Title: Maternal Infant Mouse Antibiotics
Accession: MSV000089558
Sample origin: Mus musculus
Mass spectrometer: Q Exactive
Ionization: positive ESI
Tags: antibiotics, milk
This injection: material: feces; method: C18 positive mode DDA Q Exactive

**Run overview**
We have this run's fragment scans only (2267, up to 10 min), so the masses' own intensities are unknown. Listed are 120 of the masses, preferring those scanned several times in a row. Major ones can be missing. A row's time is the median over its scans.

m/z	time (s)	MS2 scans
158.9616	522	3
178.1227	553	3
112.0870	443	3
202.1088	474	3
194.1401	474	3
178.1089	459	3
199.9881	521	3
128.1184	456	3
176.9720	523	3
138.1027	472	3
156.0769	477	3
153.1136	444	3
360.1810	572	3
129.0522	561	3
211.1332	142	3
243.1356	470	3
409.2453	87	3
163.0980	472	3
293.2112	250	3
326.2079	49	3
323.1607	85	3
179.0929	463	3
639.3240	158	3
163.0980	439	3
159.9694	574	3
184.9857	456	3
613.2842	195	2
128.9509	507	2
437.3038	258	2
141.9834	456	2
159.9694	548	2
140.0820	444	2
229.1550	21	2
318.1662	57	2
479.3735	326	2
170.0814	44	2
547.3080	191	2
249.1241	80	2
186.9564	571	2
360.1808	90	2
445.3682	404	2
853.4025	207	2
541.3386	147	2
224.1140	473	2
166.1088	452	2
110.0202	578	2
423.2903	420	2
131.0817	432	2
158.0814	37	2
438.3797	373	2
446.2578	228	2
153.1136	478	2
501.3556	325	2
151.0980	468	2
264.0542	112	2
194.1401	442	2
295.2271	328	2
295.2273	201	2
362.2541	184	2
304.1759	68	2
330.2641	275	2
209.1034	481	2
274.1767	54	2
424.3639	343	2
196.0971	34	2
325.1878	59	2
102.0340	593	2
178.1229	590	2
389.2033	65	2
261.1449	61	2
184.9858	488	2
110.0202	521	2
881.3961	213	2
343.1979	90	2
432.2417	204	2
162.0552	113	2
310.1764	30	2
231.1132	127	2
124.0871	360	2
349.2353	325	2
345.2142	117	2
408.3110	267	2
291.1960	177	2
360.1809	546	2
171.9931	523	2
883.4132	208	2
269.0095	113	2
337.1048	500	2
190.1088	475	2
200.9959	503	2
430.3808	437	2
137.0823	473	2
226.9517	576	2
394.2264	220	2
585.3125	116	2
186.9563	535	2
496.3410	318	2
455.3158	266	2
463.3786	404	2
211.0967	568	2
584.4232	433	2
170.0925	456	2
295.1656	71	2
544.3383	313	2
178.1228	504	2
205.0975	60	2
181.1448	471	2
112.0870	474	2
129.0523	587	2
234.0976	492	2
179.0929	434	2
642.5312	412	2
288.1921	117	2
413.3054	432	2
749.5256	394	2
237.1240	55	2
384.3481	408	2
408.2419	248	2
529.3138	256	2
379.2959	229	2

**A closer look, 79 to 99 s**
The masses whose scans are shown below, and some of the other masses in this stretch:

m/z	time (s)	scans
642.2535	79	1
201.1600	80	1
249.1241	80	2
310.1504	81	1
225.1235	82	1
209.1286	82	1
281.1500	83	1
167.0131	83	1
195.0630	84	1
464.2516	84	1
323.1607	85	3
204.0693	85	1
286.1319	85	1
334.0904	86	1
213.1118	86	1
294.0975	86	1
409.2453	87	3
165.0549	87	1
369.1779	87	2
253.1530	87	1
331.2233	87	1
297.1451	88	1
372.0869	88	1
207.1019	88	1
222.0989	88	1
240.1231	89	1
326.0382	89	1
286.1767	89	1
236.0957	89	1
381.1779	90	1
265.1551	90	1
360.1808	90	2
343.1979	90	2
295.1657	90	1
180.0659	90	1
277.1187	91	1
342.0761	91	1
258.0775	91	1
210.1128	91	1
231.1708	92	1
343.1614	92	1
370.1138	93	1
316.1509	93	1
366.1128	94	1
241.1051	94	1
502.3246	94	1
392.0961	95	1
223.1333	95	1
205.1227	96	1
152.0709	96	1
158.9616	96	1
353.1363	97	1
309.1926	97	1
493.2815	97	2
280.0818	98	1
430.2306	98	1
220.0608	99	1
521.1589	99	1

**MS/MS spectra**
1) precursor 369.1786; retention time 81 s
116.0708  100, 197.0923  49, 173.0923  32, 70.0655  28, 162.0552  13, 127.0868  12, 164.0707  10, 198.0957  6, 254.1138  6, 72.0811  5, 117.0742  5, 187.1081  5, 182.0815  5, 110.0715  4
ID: Tentative composition C16H25N4O6+. Estimated probability 0.62.
Peak formulas, by exact mass: 70.0655: C4H8N+; 72.0811: C4H10N+; 110.0715: C5H8N3+; 116.0708: C5H10NO2+; 127.0868: C6H11N2O+; 162.0552: C9H8NO2+; 164.0707: C9H10NO2+; 173.0923: C7H13N2O3+; 182.0815: C9H12NO3+; 187.1081: C8H15N2O3+; 197.0923: C9H13N2O3+; 254.1138: C11H16N3O4+

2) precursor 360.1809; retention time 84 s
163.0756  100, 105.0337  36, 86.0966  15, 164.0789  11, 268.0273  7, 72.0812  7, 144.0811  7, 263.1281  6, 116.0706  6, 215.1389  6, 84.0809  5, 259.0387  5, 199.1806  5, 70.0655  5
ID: [M+NH4]+ of C20H22O5; best candidate, uncertain: Di(propylene glycol) dibenzoate, CC(COCC(C)OC(=O)c1ccccc1)OC(=O)c1ccccc1. Estimated probability 0.57. Class: Benzene and substituted derivatives.
Structure candidates for C20H22O5 [M+NH4]+, most likely first: Di(propylene glycol) dibenzoate, CC(COCC(C)OC(=O)c1ccccc1)OC(=O)c1ccccc1 57%; 2-(2-benzoyloxypropoxy)propyl benzoate, CC(COC(=O)c1ccccc1)OCC(C)OC(=O)c1ccccc1 14%; 2-(1-benzoyloxypropan-2-yloxy)propyl benzoate, CC(COC(=O)c1ccccc1)OC(C)COC(=O)c1ccccc1 6%; 3-(3-benzoyloxypropoxy)propyl benzoate, O=C(OCCCOCCCOC(=O)c1ccccc1)c1ccccc1 4%; something else 19%
Peak formulas, by exact mass: 105.0337: C7H5O+; 163.0756: C10H11O2+; 263.1281: C15H19O4+ (loss of C5H7NO)

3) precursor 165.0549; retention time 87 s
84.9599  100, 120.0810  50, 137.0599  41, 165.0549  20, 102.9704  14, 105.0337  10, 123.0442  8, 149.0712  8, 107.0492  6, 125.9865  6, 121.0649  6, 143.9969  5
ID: Losses from the precursor: CO to 137.0599, C2H4O2 to 105.0337. Small ions: 137.0599 C8H9O2+, 123.0442 C7H7O2+, 121.0649 C8H9O+, 107.0492 C7H7O+. No formula scored well. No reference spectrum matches.

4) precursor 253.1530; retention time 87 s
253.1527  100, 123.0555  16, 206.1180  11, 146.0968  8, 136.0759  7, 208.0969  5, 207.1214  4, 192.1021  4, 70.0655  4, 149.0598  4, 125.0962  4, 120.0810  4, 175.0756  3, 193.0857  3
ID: C11H22N2NaO3+; most likely C11H22N2O3 as [M+Na]+. No structure assigned. Another ion of the same compound would help confirm this. Estimated probability 0.79.
Peak formulas, by exact mass: 70.0655: C4H8N+; 120.0810: C8H10N+; 123.0555: C6H7N2O+; 125.0962: C8H13O+; 136.0759: C8H10NO+; 146.0968: C10H12N+; 253.1527: C11H22N2NaO3+ precursor

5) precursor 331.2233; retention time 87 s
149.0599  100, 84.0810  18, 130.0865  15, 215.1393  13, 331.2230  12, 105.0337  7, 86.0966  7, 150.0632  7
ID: Tentative composition C16H31N2O5+. This spectrum alone may not be enough to confirm it. Estimated probability 0.65.
Structure candidates for C16H30N2O5 [M+H]+, most likely first: NC(CCCCNC(=O)CCCCCCCCC(=O)O)C(=O)O (in silico) 7%; NCCCCC(NC(=O)CCCCCCCCC(=O)O)C(=O)O (in silico) 5%; something else 88%
Peak formulas, by exact mass: 84.0810: C5H10N+; 86.0966: C5H12N+; 105.0337: C7H5O+; 130.0865: C6H12NO2+; 149.0599: C9H9O2+; 215.1393: C10H19N2O3+; 331.2230: C16H31N2O5+ precursor

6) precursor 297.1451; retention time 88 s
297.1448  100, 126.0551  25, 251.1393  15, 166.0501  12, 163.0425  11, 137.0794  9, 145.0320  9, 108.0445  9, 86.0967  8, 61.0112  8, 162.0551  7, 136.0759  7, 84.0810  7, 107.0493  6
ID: C14H21N2O5+; most likely C14H20N2O5 as [M+H]+. No structure assigned. A better scan would help confirm this. Estimated probability 0.75.
Peak formulas, by exact mass: 84.0810: C5H10N+; 86.0967: C5H12N+; 107.0493: C7H7O+; 108.0445: C6H6NO+; 126.0551: C6H8NO2+; 136.0759: C8H10NO+; 162.0551: C9H8NO2+; 166.0501: C8H8NO3+; 251.1393: C13H19N2O3+ (loss of CH2O2); 297.1448: C14H21N2O5+ precursor

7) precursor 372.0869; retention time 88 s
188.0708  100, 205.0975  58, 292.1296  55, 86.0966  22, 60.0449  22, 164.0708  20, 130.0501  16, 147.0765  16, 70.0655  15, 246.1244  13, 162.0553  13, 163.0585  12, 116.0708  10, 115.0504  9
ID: C14H18N3O7S+; most likely C14H17N3O7S as [M+H]+. No structure assigned. Estimated probability 0.93. Class: Carboxylic acids and derivatives.
Structure candidates for C14H17N3O7S [M+H]+, most likely first: NC(COS(=O)(=O)O)C(=O)NC(Cc1c[nH]c2ccccc12)C(=O)O (in silico) 21%; something else 79%
Peak formulas, by exact mass: 60.0449: C2H6NO+; 70.0655: C4H8N+; 86.0966: C5H12N+; 115.0504: C4H7N2O2+; 116.0708: C5H10NO2+; 130.0501: C5H8NO3+; 147.0765: C5H11N2O3+; 162.0553: C9H8NO2+; 163.0585: C10H11S+; 164.0708: C9H10NO2+; 188.0708: C11H10NO2+; 205.0975: C11H13N2O2+; 246.1244: C13H16N3O2+; 292.1296: C14H18N3O4+ (loss of SO3)

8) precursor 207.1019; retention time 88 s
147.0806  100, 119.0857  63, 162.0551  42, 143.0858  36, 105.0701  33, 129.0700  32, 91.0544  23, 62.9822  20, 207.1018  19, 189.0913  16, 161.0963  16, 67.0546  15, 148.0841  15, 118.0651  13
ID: The ion is C12H15O3+. Estimated probability 1.00.
Structure candidates for C12H14O3 [M+H]+, most likely first: CC(=O)C=CC=CC=CC1CCC(=O)O1 (in silico) 6%; 1,5,5a,6,7,8a,9,9a-octahydroazuleno[6,7-b]furan-2,8-dione, O=C1CC2CC3C(=O)CCC3CC=C2O1 6%; something else 88%
Peak formulas, by exact mass: 67.0546: C5H7+; 91.0544: C7H7+; 105.0701: C8H9+; 119.0857: C9H11+ (loss of C3H4O3); 129.0700: C10H9+ (loss of C2H6O3); 143.0858: C11H11+ (loss of CH2O2 + H2O); 147.0806: C10H11O+ (loss of C2H4O2); 161.0963: C11H13O+ (loss of CH2O2); 189.0913: C12H13O2+ (loss of H2O); 207.1018: C12H15O3+ precursor

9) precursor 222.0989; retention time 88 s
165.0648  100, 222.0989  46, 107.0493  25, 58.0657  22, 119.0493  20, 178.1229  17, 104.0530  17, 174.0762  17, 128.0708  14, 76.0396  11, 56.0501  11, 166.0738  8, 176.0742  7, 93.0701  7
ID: C9H12N5O2+; most likely C9H11N5O2 as [M+H]+. No structure assigned. Estimated probability 0.91. Class: Pteridines and derivatives.
Peak formulas, by exact mass: 56.0501: C3H6N+; 58.0657: C3H8N+; 76.0396: C2H6NO2+; 128.0708: C6H10NO2+ (loss of C3H2N4); 165.0648: C6H7N5O+•; 222.0989: C9H12N5O2+ precursor

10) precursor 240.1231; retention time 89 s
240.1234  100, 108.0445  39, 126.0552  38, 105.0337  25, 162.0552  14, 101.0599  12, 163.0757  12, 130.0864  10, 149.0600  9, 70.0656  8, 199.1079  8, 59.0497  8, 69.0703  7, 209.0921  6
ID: Tentative composition C12H18NO4+. Estimated probability 0.74.
Peak formulas, by exact mass: 59.0497: C3H7O+; 69.0703: C5H9+; 70.0656: C4H8N+; 101.0599: C5H9O2+; 105.0337: C7H5O+; 108.0445: C6H6NO+; 126.0552: C6H8NO2+; 130.0864: C6H12NO2+; 149.0600: C9H9O2+ (loss of C3H9NO2); 162.0552: C9H8NO2+; 163.0757: C10H11O2+ (loss of C2H7NO2); 240.1234: C12H18NO4+ precursor

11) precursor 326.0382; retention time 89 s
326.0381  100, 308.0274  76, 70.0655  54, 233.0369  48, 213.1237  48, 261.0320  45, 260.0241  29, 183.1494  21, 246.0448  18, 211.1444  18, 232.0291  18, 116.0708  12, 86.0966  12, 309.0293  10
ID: [M+H]+ of C11H11N5O3S2; best candidate, uncertain: Urothion, CSc1c(C(O)CO)sc2nc3nc(N)[nH]c(=O)c3nc12. Estimated probability 0.69.
Structure candidates for C11H11N5O3S2 [M+H]+, most likely first: Urothion, CSc1c(C(O)CO)sc2nc3nc(N)[nH]c(=O)c3nc12 69%; something else 31%
Peak formulas, by exact mass: 70.0655: C4H8N+; 232.0291: C9H6N5OS+ (loss of C2H6O2S); 233.0369: C9H7N5OS+•; 246.0448: C10H8N5OS+ (loss of CH4O2S); 260.0241: C10H6N5O2S+; 261.0320: C10H7N5O2S+•; 308.0274: C11H10N5O2S2+ (loss of H2O); 326.0381: C11H12N5O3S2+ precursor

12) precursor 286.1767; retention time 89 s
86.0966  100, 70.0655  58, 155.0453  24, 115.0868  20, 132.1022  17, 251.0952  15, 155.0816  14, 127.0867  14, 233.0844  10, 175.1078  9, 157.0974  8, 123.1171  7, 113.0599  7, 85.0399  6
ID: C13H24N3O4+; most likely C13H23N3O4 as [M+H]+. No structure assigned. A better scan would help confirm this. Estimated probability 0.78.
Structure candidates for C13H23N3O4 [M+H]+, most likely first: Pro-Gly-Ile, CCC(C)C(NC(=O)CNC(=O)C1CCCN1)C(=O)O 28%; Leu-Pro-Gly, CC(C)CC(N)C(=O)N1CCCC1C(=O)NCC(=O)O 3%; Gly-Pro-Leu, CC(C)CC(NC(=O)C1CCCN1C(=O)CN)C(=O)O 3%; something else 66%
Peak formulas, by exact mass: 70.0655: C4H8N+; 85.0399: C3H5N2O+; 86.0966: C5H12N+; 113.0599: C6H9O2+; 115.0868: C5H11N2O+; 123.1171: C9H15+; 127.0867: C6H11N2O+; 132.1022: C6H14NO2+; 155.0453: C6H7N2O3+; 155.0816: C7H11N2O2+; 157.0974: C7H13N2O2+; 175.1078: C7H15N2O3+

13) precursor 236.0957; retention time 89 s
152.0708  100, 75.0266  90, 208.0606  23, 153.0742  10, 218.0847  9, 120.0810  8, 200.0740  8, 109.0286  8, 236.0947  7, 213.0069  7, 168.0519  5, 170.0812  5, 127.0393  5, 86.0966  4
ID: C9H18NO4S+; most likely C9H17NO4S as [M+H]+. No structure assigned. Estimated probability 0.95.
Structure candidates for C9H17NO4S [M+H]+, most likely first: CSCCNC(=O)CC(C)(O)CC(=O)O (in silico) 12%; something else 88%
Peak formulas, by exact mass: 75.0266: C3H7S+; 86.0966: C5H12N+; 109.0286: C6H5O2+; 120.0810: C8H10N+; 127.0393: C6H7O3+; 152.0708: C8H10NO2+; 170.0812: C8H12NO3+; 200.0740: C9H14NO2S+ (loss of 2 H2O); 218.0847: C9H16NO3S+ (loss of H2O); 236.0947: C9H18NO4S+ precursor

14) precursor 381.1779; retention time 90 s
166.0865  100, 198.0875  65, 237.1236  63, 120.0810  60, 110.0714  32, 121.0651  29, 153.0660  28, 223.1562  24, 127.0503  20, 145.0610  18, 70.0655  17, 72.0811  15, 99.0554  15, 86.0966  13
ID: C17H25N4O6+; most likely C17H24N4O6 as [M+H]+. No structure assigned. Estimated probability 0.95. Class: Polypeptides.
Structure candidates for C17H24N4O6 [M+H]+, most likely first: CC(NC(=O)C(CO)NC(=O)CN)C(=O)NC(Cc1ccccc1)C(=O)O (in silico) 22%; something else 78%
Peak formulas, by exact mass: 70.0655: C4H8N+; 72.0811: C4H10N+; 86.0966: C5H12N+; 99.0554: C4H7N2O+; 110.0714: C5H8N3+; 120.0810: C8H10N+; 121.0651: C8H9O+; 127.0503: C5H7N2O2+; 145.0610: C5H9N2O3+; 153.0660: C7H9N2O2+; 166.0865: C9H12NO2+; 198.0875: C8H12N3O3+; 223.1562: C11H19N4O+; 237.1236: C12H17N2O3+

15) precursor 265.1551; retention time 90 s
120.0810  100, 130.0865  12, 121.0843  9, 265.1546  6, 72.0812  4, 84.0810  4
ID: [M+H]+, C14H20N2O3, CC(C)C(NC(=O)C(N)Cc1ccccc1)C(=O)O, Phenylalanylvaline [level 2]. Belongs to Carboxylic acids and derivatives.
Peak formulas, by exact mass: 72.0812: C4H10N+ valine immonium; 120.0810: C8H10N+ phenylalanine immonium; 265.1546: C14H21N2O3+ precursor

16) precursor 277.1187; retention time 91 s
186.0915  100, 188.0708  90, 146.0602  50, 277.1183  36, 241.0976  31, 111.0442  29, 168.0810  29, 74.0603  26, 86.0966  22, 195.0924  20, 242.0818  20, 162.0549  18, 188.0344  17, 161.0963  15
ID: C14H17N2O4+; most likely C14H16N2O4 as [M+H]+. No structure assigned. Estimated probability 0.86.
Peak formulas, by exact mass: 74.0603: C3H8NO+; 86.0966: C5H12N+; 111.0442: C6H7O2+; 146.0602: C9H8NO+; 161.0963: C11H13O+; 162.0549: C9H8NO2+; 168.0810: C12H10N+; 186.0915: C12H12NO+ (loss of C2H5NO3); 188.0344: C10H6NO3+ (loss of C4H11NO); 188.0708: C11H10NO2+ (loss of C3H7NO2); 195.0924: C13H11N2+; 241.0976: C14H13N2O2+ (loss of 2 H2O); 242.0818: C14H12NO3+ (loss of H2O + NH3); 277.1183: C14H17N2O4+ precursor

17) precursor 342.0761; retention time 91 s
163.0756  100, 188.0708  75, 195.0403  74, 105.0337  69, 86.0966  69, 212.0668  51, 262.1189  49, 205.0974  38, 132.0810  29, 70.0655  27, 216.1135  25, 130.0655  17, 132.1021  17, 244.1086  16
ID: Losses from the precursor: SO3 to 262.1189. Tentative formulas, best first: C13H16N3O6S+ 0.78. Top candidate: [M+H]+ of C13H15N3O6S. Assuming C13H16N3O6S+: fragments: 262.1189 C13H16N3O3+, 244.1086 C13H14N3O2+, 216.1135 C12H14N3O+, 212.0668 C8H10N3O4+, 205.0974 C11H13N2O2+, 195.0403 C8H7N2O4+, 188.0708 C11H10NO2+, 163.0756 C10H11O2+, 132.0810 C9H10N+, 130.0655 C9H8N+, 105.0337 C7H5O+, 86.0966 C5H12N+, 70.0655 C4H8N+. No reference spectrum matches.

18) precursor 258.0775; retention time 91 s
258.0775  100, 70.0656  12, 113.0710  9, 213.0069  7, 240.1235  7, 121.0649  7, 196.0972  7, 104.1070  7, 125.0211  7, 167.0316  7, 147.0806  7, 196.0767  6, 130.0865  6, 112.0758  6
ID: Appears at about the same time as scan 13, and together they fit one molecule, C9H17NO4S, as [M+H]+ there and [M+Na]+ here. So this ion is probably C9H17NNaO4S+.
Peak formulas, by exact mass: 70.0656: C4H8N+; 104.1070: C5H14NO+; 112.0758: C6H10NO+; 121.0649: C8H9O+; 125.0211: C4H6NaO3+; 130.0865: C6H12NO2+; 167.0316: C6H8NaO4+ (loss of C3H9NS); 196.0767: C8H15NNaOS+ (loss of CH2O3); 258.0775: C9H17NNaO4S+ precursor

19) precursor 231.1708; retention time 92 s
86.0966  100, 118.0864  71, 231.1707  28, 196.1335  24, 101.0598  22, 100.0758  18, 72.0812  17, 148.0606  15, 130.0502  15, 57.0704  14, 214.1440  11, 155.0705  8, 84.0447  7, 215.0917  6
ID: Appears at about the same time as scan 4, and together they fit one molecule, C11H22N2O3, as [M+Na]+ there and [M+H]+ here. That would make the ion C11H23N2O3+.
Peak formulas, by exact mass: 57.0704: C4H9+; 72.0812: C4H10N+; 84.0447: C4H6NO+; 86.0966: C5H12N+; 100.0758: C5H10NO+; 101.0598: C5H9O2+; 118.0864: C5H12NO2+; 130.0502: C5H8NO3+; 196.1335: C11H18NO2+ (loss of H2O + NH3); 214.1440: C11H20NO3+ (loss of NH3); 231.1707: C11H23N2O3+ precursor

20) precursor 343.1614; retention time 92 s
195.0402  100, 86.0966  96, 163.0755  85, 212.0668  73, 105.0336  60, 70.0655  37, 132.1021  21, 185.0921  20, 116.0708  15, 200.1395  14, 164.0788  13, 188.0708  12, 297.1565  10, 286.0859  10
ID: C14H23N4O6+; most likely C14H22N4O6 as [M+H]+. No structure assigned. Estimated probability 0.95.
Peak formulas, by exact mass: 70.0655: C4H8N+; 86.0966: C5H12N+; 105.0336: C7H5O+; 116.0708: C5H10NO2+; 132.1021: C6H14NO2+; 163.0755: C10H11O2+; 185.0921: C8H13N2O3+; 188.0708: C11H10NO2+; 195.0402: C8H7N2O4+; 200.1395: C9H18N3O2+; 212.0668: C8H10N3O4+; 297.1565: C13H21N4O4+ (loss of CH2O2)

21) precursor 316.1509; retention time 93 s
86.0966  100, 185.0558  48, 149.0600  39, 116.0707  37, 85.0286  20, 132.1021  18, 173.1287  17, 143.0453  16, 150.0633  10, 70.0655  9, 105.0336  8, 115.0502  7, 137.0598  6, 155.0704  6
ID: Tentative composition C13H22N3O6+. Estimated probability 0.70.
Peak formulas, by exact mass: 70.0655: C4H8N+; 85.0286: C4H5O2+; 86.0966: C5H12N+; 105.0336: C7H5O+; 115.0502: C4H7N2O2+; 116.0707: C5H10NO2+; 132.1021: C6H14NO2+; 137.0598: C8H9O2+; 143.0453: C5H7N2O3+; 149.0600: C9H9O2+; 155.0704: C8H11O3+; 173.1287: C8H17N2O2+; 185.0558: C7H9N2O4+

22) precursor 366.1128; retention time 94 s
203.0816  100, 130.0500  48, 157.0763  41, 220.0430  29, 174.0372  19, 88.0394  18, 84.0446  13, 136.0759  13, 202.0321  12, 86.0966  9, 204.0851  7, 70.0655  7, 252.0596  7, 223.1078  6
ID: Tentative composition C16H20N3O5S+. Estimated probability 0.66.
Structure candidates for C16H19N3O5S [M+H]+, most likely first: CC(=O)NC(CSC(c1c[nH]c2ccccc12)C(N)C(=O)O)C(=O)O (in silico) 17%; something else 83%
Peak formulas, by exact mass: 70.0655: C4H8N+; 84.0446: C4H6NO+; 86.0966: C5H12N+; 88.0394: C3H6NO2+; 130.0500: C5H8NO3+; 136.0759: C8H10NO+; 157.0763: C10H9N2+; 174.0372: C10H8NS+; 202.0321: C11H8NOS+; 203.0816: C11H11N2O2+; 220.0430: C11H10NO2S+; 223.1078: C11H15N2O3+; 252.0596: C14H10N3S+

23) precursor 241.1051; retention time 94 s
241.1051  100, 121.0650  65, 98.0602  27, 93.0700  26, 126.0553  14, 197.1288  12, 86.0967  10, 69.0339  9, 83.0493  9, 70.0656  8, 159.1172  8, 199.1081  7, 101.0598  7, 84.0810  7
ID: Small ions: 101.0598 C5H9O2+, 98.0602 C5H8NO+, 86.0967 C5H12N+, 84.0810 C5H10N+, 83.0493 C5H7O+, 70.0656 C4H8N+, 69.0339 C4H5O+. Commonly read as 86.0967 (leucine or isoleucine immonium), though other structures fit. No formula scored well. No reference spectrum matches.

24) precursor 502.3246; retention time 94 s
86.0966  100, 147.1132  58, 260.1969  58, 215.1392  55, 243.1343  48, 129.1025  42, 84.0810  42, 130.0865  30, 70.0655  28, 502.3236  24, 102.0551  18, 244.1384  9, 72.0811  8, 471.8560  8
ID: C23H44N5O7+; most likely C23H43N5O7 as [M+H]+. No structure assigned. Estimated probability 0.96. Class: Polypeptides.
Peak formulas, by exact mass: 70.0655: C4H8N+; 72.0811: C4H10N+; 84.0810: C5H10N+; 86.0966: C5H12N+; 102.0551: C4H8NO2+; 129.1025: C6H13N2O+; 130.0865: C6H12NO2+; 147.1132: C6H15N2O2+; 215.1392: C10H19N2O3+; 243.1343: C11H19N2O4+; 260.1969: C12H26N3O3+; 502.3236: C23H44N5O7+ precursor

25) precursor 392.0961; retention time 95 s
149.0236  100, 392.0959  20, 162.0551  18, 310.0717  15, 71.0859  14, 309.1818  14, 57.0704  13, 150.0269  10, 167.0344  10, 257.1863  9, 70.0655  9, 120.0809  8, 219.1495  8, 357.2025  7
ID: C16H19NNaO9+; most likely C16H19NO9 as [M+Na]+. No structure assigned. Another ion of the same compound would help confirm this. Estimated probability 0.90.
Peak formulas, by exact mass: 57.0704: C4H9+; 70.0655: C4H8N+; 71.0859: C5H11+; 120.0809: C8H10N+; 149.0236: C8H5O3+; 162.0551: C9H8NO2+; 167.0344: C8H7O4+; 392.0959: C16H19NNaO9+ precursor

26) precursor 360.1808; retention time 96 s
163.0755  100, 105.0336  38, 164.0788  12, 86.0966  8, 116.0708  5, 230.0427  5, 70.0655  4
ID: [M+NH4]+ of C20H22O5; best candidate, uncertain: Di(propylene glycol) dibenzoate, CC(COCC(C)OC(=O)c1ccccc1)OC(=O)c1ccccc1. Estimated probability 0.61. Class: Benzene and substituted derivatives.
Structure candidates for C20H22O5 [M+NH4]+, most likely first: Di(propylene glycol) dibenzoate, CC(COCC(C)OC(=O)c1ccccc1)OC(=O)c1ccccc1 61%; 2-(2-benzoyloxypropoxy)propyl benzoate, CC(COC(=O)c1ccccc1)OCC(C)OC(=O)c1ccccc1 14%; 2-(1-benzoyloxypropan-2-yloxy)propyl benzoate, CC(COC(=O)c1ccccc1)OC(C)COC(=O)c1ccccc1 6%; 3-(3-benzoyloxypropoxy)propyl benzoate, O=C(OCCCOCCCOC(=O)c1ccccc1)c1ccccc1 4%; something else 15%
Peak formulas, by exact mass: 105.0336: C7H5O+; 163.0755: C10H11O2+

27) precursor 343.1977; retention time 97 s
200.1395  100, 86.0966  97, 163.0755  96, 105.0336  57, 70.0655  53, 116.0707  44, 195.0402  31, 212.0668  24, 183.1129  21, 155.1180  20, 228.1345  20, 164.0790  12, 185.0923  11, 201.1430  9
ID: C15H27N4O5+; most likely C15H26N4O5 as [M+H]+. No structure assigned. Estimated probability 0.94. Class: Carboxylic acids and derivatives.
Structure candidates for C15H26N4O5 [M+H]+, most likely first: Asn-Ile-Pro, CCC(C)C(NC(=O)C(N)CC(N)=O)C(=O)N1CCCC1C(=O)O 27%; Asn-Leu-Pro, CC(C)CC(NC(=O)C(N)CC(N)=O)C(=O)N1CCCC1C(=O)O 9%; something else 64%
Peak formulas, by exact mass: 70.0655: C4H8N+; 86.0966: C5H12N+; 105.0336: C7H5O+; 116.0707: C5H10NO2+; 155.1180: C8H15N2O+; 163.0755: C10H11O2+; 183.1129: C9H15N2O2+; 185.0923: C8H13N2O3+; 200.1395: C9H18N3O2+; 212.0668: C8H10N3O4+; 228.1345: C10H18N3O3+

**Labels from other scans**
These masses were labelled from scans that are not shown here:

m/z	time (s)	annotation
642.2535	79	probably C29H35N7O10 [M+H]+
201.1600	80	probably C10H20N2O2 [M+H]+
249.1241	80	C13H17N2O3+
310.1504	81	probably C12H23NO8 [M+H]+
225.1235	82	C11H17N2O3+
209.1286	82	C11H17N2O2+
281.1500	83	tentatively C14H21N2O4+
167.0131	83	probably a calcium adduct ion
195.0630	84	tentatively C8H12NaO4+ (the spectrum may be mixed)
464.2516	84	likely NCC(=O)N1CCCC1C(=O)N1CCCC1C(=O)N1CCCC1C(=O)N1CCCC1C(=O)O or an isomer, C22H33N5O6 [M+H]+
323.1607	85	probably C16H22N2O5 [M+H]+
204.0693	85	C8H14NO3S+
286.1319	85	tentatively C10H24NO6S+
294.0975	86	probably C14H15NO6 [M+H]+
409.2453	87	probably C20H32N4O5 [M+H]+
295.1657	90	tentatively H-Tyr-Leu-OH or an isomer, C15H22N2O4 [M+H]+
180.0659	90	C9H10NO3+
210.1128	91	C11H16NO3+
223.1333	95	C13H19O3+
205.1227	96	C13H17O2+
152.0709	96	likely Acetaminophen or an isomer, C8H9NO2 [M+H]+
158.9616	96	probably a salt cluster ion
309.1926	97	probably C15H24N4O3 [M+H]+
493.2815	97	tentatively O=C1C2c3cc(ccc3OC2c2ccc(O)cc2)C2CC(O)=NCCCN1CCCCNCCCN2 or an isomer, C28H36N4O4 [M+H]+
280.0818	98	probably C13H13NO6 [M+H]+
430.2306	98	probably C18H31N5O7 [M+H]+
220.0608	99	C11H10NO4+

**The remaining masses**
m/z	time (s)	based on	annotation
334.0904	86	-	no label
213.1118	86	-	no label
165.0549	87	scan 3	no label
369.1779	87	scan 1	tentatively C16H25N4O6+
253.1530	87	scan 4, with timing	probably [M+Na]+ of the molecule that gives 231.1708 (C11H22N2O3)
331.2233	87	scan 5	tentatively C16H31N2O5+
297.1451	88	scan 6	probably C14H20N2O5 [M+H]+
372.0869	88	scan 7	probably C14H17N3O7S [M+H]+
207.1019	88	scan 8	C12H15O3+
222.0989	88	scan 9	probably C9H11N5O2 [M+H]+
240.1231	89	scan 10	tentatively C12H18NO4+
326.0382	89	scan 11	tentatively Urothion, C11H11N5O3S2 [M+H]+
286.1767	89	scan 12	probably C13H23N3O4 [M+H]+
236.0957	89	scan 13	probably C9H17NO4S [M+H]+
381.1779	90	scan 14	probably C17H24N4O6 [M+H]+
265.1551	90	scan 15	putatively Phenylalanylvaline, C14H20N2O3 [M+H]+
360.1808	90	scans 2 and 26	tentatively Di(propylene glycol) dibenzoate, C20H22O5 [M+NH4]+, usually a lab contaminant
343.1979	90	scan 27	probably C15H26N4O5 [M+H]+
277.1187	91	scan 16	probably C14H16N2O4 [M+H]+
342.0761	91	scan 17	no label
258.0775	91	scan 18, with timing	probably [M+Na]+ of the molecule that gives 236.0957 (C9H17NO4S)
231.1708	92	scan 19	probably C11H22N2O3 [M+H]+
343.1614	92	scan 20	probably C14H22N4O6 [M+H]+
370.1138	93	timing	probably [M+H]+ of the molecule that gives 392.0961 (C16H19NO9)
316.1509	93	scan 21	tentatively C13H22N3O6+
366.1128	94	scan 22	tentatively C16H20N3O5S+
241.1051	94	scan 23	no label
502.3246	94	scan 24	probably C23H43N5O7 [M+H]+
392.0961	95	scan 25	probably C16H19NO9 [M+Na]+
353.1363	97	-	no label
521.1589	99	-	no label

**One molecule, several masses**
- At 89 s, 2 masses probably come from one molecule, C9H17NO4S: 236.0957 [M+H]+ and 258.0775 [M+Na]+.
- At 92 s, 2 masses probably come from one molecule, C11H22N2O3: 231.1708 [M+H]+ and 253.1530 [M+Na]+.
- At 95 s, 2 masses probably come from one molecule, C16H19NO9: 392.0961 [M+Na]+ and 370.1138 [M+H]+.